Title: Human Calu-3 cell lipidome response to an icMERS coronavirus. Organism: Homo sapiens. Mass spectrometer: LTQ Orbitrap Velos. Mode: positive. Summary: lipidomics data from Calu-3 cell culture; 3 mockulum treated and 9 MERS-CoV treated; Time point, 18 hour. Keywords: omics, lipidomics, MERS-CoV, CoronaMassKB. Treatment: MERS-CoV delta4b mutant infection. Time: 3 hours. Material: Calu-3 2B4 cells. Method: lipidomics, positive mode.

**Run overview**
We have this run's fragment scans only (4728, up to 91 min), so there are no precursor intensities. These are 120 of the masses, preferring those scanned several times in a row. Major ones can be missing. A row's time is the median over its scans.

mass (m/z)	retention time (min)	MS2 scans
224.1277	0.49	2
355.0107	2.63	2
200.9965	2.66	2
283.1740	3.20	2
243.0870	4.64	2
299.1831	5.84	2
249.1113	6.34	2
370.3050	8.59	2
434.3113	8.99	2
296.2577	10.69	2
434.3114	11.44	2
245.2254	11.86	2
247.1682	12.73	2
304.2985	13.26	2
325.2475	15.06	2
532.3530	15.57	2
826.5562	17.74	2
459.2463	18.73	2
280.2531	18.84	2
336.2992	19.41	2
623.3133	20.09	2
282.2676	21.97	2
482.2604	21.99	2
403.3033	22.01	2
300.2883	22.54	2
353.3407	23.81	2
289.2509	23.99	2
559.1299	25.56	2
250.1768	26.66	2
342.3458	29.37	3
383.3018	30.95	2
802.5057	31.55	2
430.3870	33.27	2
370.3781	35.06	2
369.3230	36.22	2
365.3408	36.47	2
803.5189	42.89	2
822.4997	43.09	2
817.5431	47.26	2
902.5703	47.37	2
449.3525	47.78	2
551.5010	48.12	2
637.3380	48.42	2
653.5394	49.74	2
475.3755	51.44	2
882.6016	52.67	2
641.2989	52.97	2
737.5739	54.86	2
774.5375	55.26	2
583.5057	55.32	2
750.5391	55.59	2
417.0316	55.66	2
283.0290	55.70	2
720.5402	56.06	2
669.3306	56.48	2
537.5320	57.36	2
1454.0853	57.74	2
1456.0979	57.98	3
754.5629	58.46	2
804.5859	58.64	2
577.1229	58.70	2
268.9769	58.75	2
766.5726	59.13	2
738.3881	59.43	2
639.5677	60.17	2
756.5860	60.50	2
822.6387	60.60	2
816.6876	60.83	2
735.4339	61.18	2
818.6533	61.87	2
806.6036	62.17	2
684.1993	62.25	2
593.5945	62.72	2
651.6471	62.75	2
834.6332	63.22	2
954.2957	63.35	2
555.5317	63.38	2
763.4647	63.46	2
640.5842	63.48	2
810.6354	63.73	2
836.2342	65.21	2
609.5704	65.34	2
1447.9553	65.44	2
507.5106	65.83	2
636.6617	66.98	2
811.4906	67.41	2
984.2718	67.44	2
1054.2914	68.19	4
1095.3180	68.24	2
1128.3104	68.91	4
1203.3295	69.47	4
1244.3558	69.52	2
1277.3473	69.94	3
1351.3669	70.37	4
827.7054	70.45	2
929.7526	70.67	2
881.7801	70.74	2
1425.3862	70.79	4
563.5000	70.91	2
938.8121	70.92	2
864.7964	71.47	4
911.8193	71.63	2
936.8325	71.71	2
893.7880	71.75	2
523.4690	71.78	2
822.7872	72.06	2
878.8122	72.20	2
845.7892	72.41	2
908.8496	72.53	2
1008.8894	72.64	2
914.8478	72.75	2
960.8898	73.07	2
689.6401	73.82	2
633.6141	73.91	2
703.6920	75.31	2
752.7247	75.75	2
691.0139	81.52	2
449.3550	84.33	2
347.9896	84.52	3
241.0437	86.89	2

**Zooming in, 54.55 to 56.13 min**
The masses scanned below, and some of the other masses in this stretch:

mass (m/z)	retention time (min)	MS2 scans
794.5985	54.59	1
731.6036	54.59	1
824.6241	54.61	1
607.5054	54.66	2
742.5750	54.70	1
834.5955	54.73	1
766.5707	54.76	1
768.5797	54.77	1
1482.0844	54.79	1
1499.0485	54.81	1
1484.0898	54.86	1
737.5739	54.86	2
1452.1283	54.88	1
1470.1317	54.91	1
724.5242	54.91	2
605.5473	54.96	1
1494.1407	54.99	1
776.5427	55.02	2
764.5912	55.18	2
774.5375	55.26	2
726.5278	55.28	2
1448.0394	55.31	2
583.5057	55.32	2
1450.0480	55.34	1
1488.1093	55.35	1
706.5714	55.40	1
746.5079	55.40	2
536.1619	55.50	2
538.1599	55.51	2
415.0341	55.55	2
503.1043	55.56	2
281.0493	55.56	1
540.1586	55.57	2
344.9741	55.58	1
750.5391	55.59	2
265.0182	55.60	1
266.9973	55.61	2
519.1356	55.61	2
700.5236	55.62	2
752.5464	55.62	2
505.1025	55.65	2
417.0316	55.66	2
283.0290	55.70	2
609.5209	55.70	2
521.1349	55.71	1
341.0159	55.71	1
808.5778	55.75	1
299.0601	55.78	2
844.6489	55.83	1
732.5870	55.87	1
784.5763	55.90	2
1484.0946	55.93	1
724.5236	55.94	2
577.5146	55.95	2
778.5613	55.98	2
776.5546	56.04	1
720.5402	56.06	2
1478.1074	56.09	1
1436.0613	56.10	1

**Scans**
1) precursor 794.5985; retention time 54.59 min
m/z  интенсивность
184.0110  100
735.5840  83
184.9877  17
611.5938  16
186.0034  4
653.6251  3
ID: Tentative composition C46H85NO7P+. This scan alone may not settle the call. Some main peaks are unassigned, so the spectrum may be mixed.

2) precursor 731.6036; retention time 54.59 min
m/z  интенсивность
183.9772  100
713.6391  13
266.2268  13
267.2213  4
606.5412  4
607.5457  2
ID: Composition C41H84N2O6P+; not identified further. This scan alone may not settle the call. Some main peaks are unassigned, so the spectrum may be mixed.

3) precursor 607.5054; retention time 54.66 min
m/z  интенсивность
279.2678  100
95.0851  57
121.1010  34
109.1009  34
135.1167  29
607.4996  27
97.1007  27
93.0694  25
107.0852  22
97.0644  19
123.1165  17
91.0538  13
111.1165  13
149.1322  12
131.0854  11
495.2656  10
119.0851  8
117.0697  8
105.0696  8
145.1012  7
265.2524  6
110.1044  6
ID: Tentative composition C41H67O3+.
Annotated peaks:
- 91.0538 C7H7+
- 93.0694 C7H9+
- 95.0851 C7H11+
- 97.0644 C6H9O+
- 97.1007 C7H13+
- 105.0696 C8H9+
- 107.0852 C8H11+
- 109.1009 C8H13+
- 111.1165 C8H15+
- 117.0697 C9H9+
- 119.0851 C9H11+
- 121.1010 C9H13+
- 123.1165 C9H15+
- 131.0854 C10H11+
- 135.1167 C10H15+
- 145.1012 C11H13+
- 149.1322 C11H17+
- 265.2524 C18H33O+
- 279.2678 C19H35O+

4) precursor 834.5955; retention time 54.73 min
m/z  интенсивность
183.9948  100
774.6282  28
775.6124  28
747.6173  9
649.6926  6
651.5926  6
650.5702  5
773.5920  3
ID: C48H85NO8P+; most likely C48H84NO8P as [M+H]+. No structure assigned. This scan alone may not settle the call.
Annotated peaks:
- 650.5702 C40H76NO5+
- 651.5926 C41H79O5+

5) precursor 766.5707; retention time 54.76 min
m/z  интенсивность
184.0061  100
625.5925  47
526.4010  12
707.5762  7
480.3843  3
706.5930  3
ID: Tentatively the lipid PC 36:3 (C44H82NO8P, [M+H-H2O]+). This scan alone may not settle the call.
Annotated peaks:
- 526.4010 C30H57NO4P+
- 625.5925 C43H77O2+
- 707.5762 C43H80O5P+ (loss of CHNO2)

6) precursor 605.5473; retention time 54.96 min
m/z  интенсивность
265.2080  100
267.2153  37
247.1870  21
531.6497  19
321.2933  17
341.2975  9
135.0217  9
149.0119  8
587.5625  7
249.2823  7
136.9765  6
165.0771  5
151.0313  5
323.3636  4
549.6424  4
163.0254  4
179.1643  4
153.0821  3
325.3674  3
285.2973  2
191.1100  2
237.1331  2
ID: Composition C39H73O4+; not identified further. This scan alone may not settle the call.

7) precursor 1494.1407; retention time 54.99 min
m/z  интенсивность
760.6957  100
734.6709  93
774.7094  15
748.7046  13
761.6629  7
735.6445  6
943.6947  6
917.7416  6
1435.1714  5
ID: Tentative composition C80H164N2NaO16P2+. This ion alone may not settle the call. Some main peaks are unassigned, so the spectrum may be mixed.

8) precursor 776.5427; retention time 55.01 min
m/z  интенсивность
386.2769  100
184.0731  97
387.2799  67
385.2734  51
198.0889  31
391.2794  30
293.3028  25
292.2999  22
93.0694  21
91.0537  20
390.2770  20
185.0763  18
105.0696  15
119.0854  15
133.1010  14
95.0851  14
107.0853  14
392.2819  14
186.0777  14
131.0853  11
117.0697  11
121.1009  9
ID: Tentative composition C45H77NO7P+. What was isolated is the M+2 isotope of that ion.

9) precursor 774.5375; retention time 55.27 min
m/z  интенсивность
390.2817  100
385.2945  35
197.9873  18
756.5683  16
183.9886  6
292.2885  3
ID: Tentative composition C45H77NO7P+. This scan alone may not settle the call.

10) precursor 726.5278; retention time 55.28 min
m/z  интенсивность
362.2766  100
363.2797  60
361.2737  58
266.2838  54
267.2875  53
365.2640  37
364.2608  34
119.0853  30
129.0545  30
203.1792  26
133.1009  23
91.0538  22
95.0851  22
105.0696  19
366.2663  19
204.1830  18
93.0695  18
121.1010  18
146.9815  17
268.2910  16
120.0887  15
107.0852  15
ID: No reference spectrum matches. No confident formula. By mass alone: 133.1009 C10H13+, 129.0545 C6H9O3+, 121.1010 C9H13+, 119.0853 C9H11+, 107.0852 C8H11+, 105.0696 C8H9+, 95.0851 C7H11+, 93.0695 C7H9+, 91.0538 C7H7+. Possible markers: 91.0538 (benzyl or tropylium).

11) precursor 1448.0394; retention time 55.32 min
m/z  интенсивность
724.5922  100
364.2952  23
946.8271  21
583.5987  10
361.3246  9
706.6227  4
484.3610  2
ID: Tentative composition C82H149N2O14P2+. This ion alone may not settle the call. Some main peaks are unassigned, so the spectrum may be mixed.

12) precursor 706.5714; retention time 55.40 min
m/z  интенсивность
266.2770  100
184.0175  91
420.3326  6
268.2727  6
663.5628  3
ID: Tentative composition C39H81NO7P+. This scan alone may not settle the call.

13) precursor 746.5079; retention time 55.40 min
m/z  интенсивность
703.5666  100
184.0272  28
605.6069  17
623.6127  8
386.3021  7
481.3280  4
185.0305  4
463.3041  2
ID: Tentative composition C41H74NNaO7P+. This scan alone may not settle the call. Some main peaks are unassigned, so the spectrum may be mixed.

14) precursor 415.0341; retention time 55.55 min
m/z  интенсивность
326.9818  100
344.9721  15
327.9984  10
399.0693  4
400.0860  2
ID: Likely inorganic or metal-containing ion. This scan alone may not settle the call.

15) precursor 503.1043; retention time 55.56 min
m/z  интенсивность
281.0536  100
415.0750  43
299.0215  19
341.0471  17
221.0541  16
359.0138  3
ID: Likely siloxane background ion. This scan alone may not settle the call.

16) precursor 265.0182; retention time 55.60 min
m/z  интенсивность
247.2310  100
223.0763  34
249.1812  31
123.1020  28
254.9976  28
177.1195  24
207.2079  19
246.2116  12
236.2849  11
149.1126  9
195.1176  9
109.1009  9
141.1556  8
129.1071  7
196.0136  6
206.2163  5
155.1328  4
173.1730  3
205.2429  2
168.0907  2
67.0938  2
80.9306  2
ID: Likely inorganic or metal-containing ion. This scan alone may not settle the call.

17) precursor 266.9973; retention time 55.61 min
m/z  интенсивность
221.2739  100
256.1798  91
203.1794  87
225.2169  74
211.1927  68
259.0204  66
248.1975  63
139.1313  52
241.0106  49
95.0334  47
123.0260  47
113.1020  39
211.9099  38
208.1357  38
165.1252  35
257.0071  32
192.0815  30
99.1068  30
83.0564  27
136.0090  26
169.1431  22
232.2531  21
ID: Likely inorganic or metal-containing ion. This scan alone may not settle the call.

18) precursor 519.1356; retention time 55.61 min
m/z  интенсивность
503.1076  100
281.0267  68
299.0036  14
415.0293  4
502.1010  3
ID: Likely siloxane background ion. This scan alone may not settle the call.

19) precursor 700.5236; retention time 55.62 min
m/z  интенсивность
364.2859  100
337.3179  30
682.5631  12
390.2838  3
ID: Tentative composition C39H75NO7P+. This scan alone may not settle the call.
Annotated peaks:
- 364.2859 C22H38NO3+

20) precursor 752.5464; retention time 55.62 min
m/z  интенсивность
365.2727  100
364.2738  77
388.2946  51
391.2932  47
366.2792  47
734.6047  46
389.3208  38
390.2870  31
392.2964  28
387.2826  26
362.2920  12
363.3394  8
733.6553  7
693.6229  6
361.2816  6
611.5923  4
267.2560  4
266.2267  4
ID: Tentative composition C43H77NO7P+. What was isolated is the M+2 isotope of that ion.

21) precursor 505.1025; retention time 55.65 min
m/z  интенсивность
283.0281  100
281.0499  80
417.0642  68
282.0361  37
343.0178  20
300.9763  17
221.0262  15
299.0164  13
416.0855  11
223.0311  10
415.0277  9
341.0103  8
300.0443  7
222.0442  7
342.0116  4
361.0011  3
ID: Likely siloxane background ion. This scan alone may not settle the call.

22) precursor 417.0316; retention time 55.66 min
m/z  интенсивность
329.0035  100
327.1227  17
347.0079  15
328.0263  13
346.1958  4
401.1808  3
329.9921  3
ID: Likely inorganic or metal-containing ion. This scan alone may not settle the call.

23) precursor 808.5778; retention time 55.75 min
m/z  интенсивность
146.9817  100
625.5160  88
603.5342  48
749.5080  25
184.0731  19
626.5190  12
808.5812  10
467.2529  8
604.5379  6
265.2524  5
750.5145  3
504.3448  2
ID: Composition C44H84NNaO8P+; not identified further.
Annotated peaks:
- 146.9817 C2H5NaO4P+
- 265.2524 C18H33O+
- 467.2529 C23H41NaO6P+
- 749.5080 C41H75NaO8P+ (loss of C3H9N)
- 808.5812 precursor

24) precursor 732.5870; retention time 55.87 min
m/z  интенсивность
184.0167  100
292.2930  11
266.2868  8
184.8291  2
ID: Tentative composition C41H83NO7P+. This scan alone may not settle the call.

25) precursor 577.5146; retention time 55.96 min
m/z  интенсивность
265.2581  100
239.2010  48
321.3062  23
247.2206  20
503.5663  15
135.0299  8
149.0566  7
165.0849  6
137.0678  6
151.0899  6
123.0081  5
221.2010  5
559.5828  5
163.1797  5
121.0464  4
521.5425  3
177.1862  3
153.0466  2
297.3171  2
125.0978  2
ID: Tentative composition C37H69O4+. This scan alone may not settle the call.

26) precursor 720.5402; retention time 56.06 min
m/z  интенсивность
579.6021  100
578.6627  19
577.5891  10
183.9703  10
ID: Tentative composition C39H77NO8P+. What was isolated is the M+2 isotope of that ion.

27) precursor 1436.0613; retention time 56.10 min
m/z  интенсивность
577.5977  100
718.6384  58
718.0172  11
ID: Tentative composition C78H153N2O16P2+. This ion alone may not settle the call. Some main peaks are unassigned, so the spectrum may be mixed.

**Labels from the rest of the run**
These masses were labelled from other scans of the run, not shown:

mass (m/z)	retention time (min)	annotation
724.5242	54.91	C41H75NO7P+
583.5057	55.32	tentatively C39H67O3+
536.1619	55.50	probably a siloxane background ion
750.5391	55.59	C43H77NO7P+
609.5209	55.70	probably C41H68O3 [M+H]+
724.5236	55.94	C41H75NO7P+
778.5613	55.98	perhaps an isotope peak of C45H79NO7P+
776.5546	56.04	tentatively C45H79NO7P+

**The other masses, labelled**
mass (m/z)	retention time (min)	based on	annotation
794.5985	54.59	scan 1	tentatively C46H85NO7P+ (the spectrum may be mixed)
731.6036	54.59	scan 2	probably C41H84N2O6P+ (the spectrum may be mixed)
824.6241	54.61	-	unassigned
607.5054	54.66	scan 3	tentatively C41H67O3+
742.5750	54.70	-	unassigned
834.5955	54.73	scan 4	probably C48H84NO8P [M+H]+
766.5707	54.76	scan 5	tentatively PC 36:3, C44H82NO8P [M+H-H2O]+
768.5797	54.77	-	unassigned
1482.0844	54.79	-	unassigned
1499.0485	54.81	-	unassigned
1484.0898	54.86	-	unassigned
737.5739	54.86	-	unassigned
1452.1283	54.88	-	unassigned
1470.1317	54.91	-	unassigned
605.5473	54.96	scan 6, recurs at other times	probably C39H73O4+ (perhaps background, or a peak's tail)
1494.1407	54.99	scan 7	tentatively C80H164N2NaO16P2+ (the spectrum may be mixed)
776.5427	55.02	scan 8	perhaps an isotope peak of C45H77NO7P+
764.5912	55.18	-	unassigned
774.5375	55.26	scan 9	tentatively C45H77NO7P+
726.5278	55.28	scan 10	unassigned
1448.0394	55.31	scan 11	tentatively C82H149N2O14P2+ (the spectrum may be mixed)
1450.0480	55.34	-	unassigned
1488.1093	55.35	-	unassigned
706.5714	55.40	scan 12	tentatively C39H81NO7P+
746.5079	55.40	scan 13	tentatively C41H74NNaO7P+ (the spectrum may be mixed)
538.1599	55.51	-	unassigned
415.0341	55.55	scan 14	probably an inorganic or metal-containing ion
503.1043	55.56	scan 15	probably a siloxane background ion
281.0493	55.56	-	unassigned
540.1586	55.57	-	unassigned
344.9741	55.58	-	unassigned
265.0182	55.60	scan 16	probably an inorganic or metal-containing ion
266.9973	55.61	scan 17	probably an inorganic or metal-containing ion
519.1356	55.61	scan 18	probably a siloxane background ion
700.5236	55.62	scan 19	tentatively C39H75NO7P+
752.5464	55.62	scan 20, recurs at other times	perhaps an isotope peak of C43H77NO7P+ (perhaps background, or a peak's tail)
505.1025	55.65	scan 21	probably a siloxane background ion
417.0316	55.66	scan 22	probably an inorganic or metal-containing ion
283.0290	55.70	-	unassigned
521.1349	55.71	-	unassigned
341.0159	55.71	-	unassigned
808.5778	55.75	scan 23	C44H84NNaO8P+
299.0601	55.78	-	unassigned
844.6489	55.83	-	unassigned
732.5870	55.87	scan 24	tentatively C41H83NO7P+
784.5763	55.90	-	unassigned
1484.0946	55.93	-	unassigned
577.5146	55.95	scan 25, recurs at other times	tentatively C37H69O4+ (perhaps background, or a peak's tail)
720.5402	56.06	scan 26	perhaps an isotope peak of C39H77NO8P+
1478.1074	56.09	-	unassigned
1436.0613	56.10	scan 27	tentatively C78H153N2O16P2+ (the spectrum may be mixed)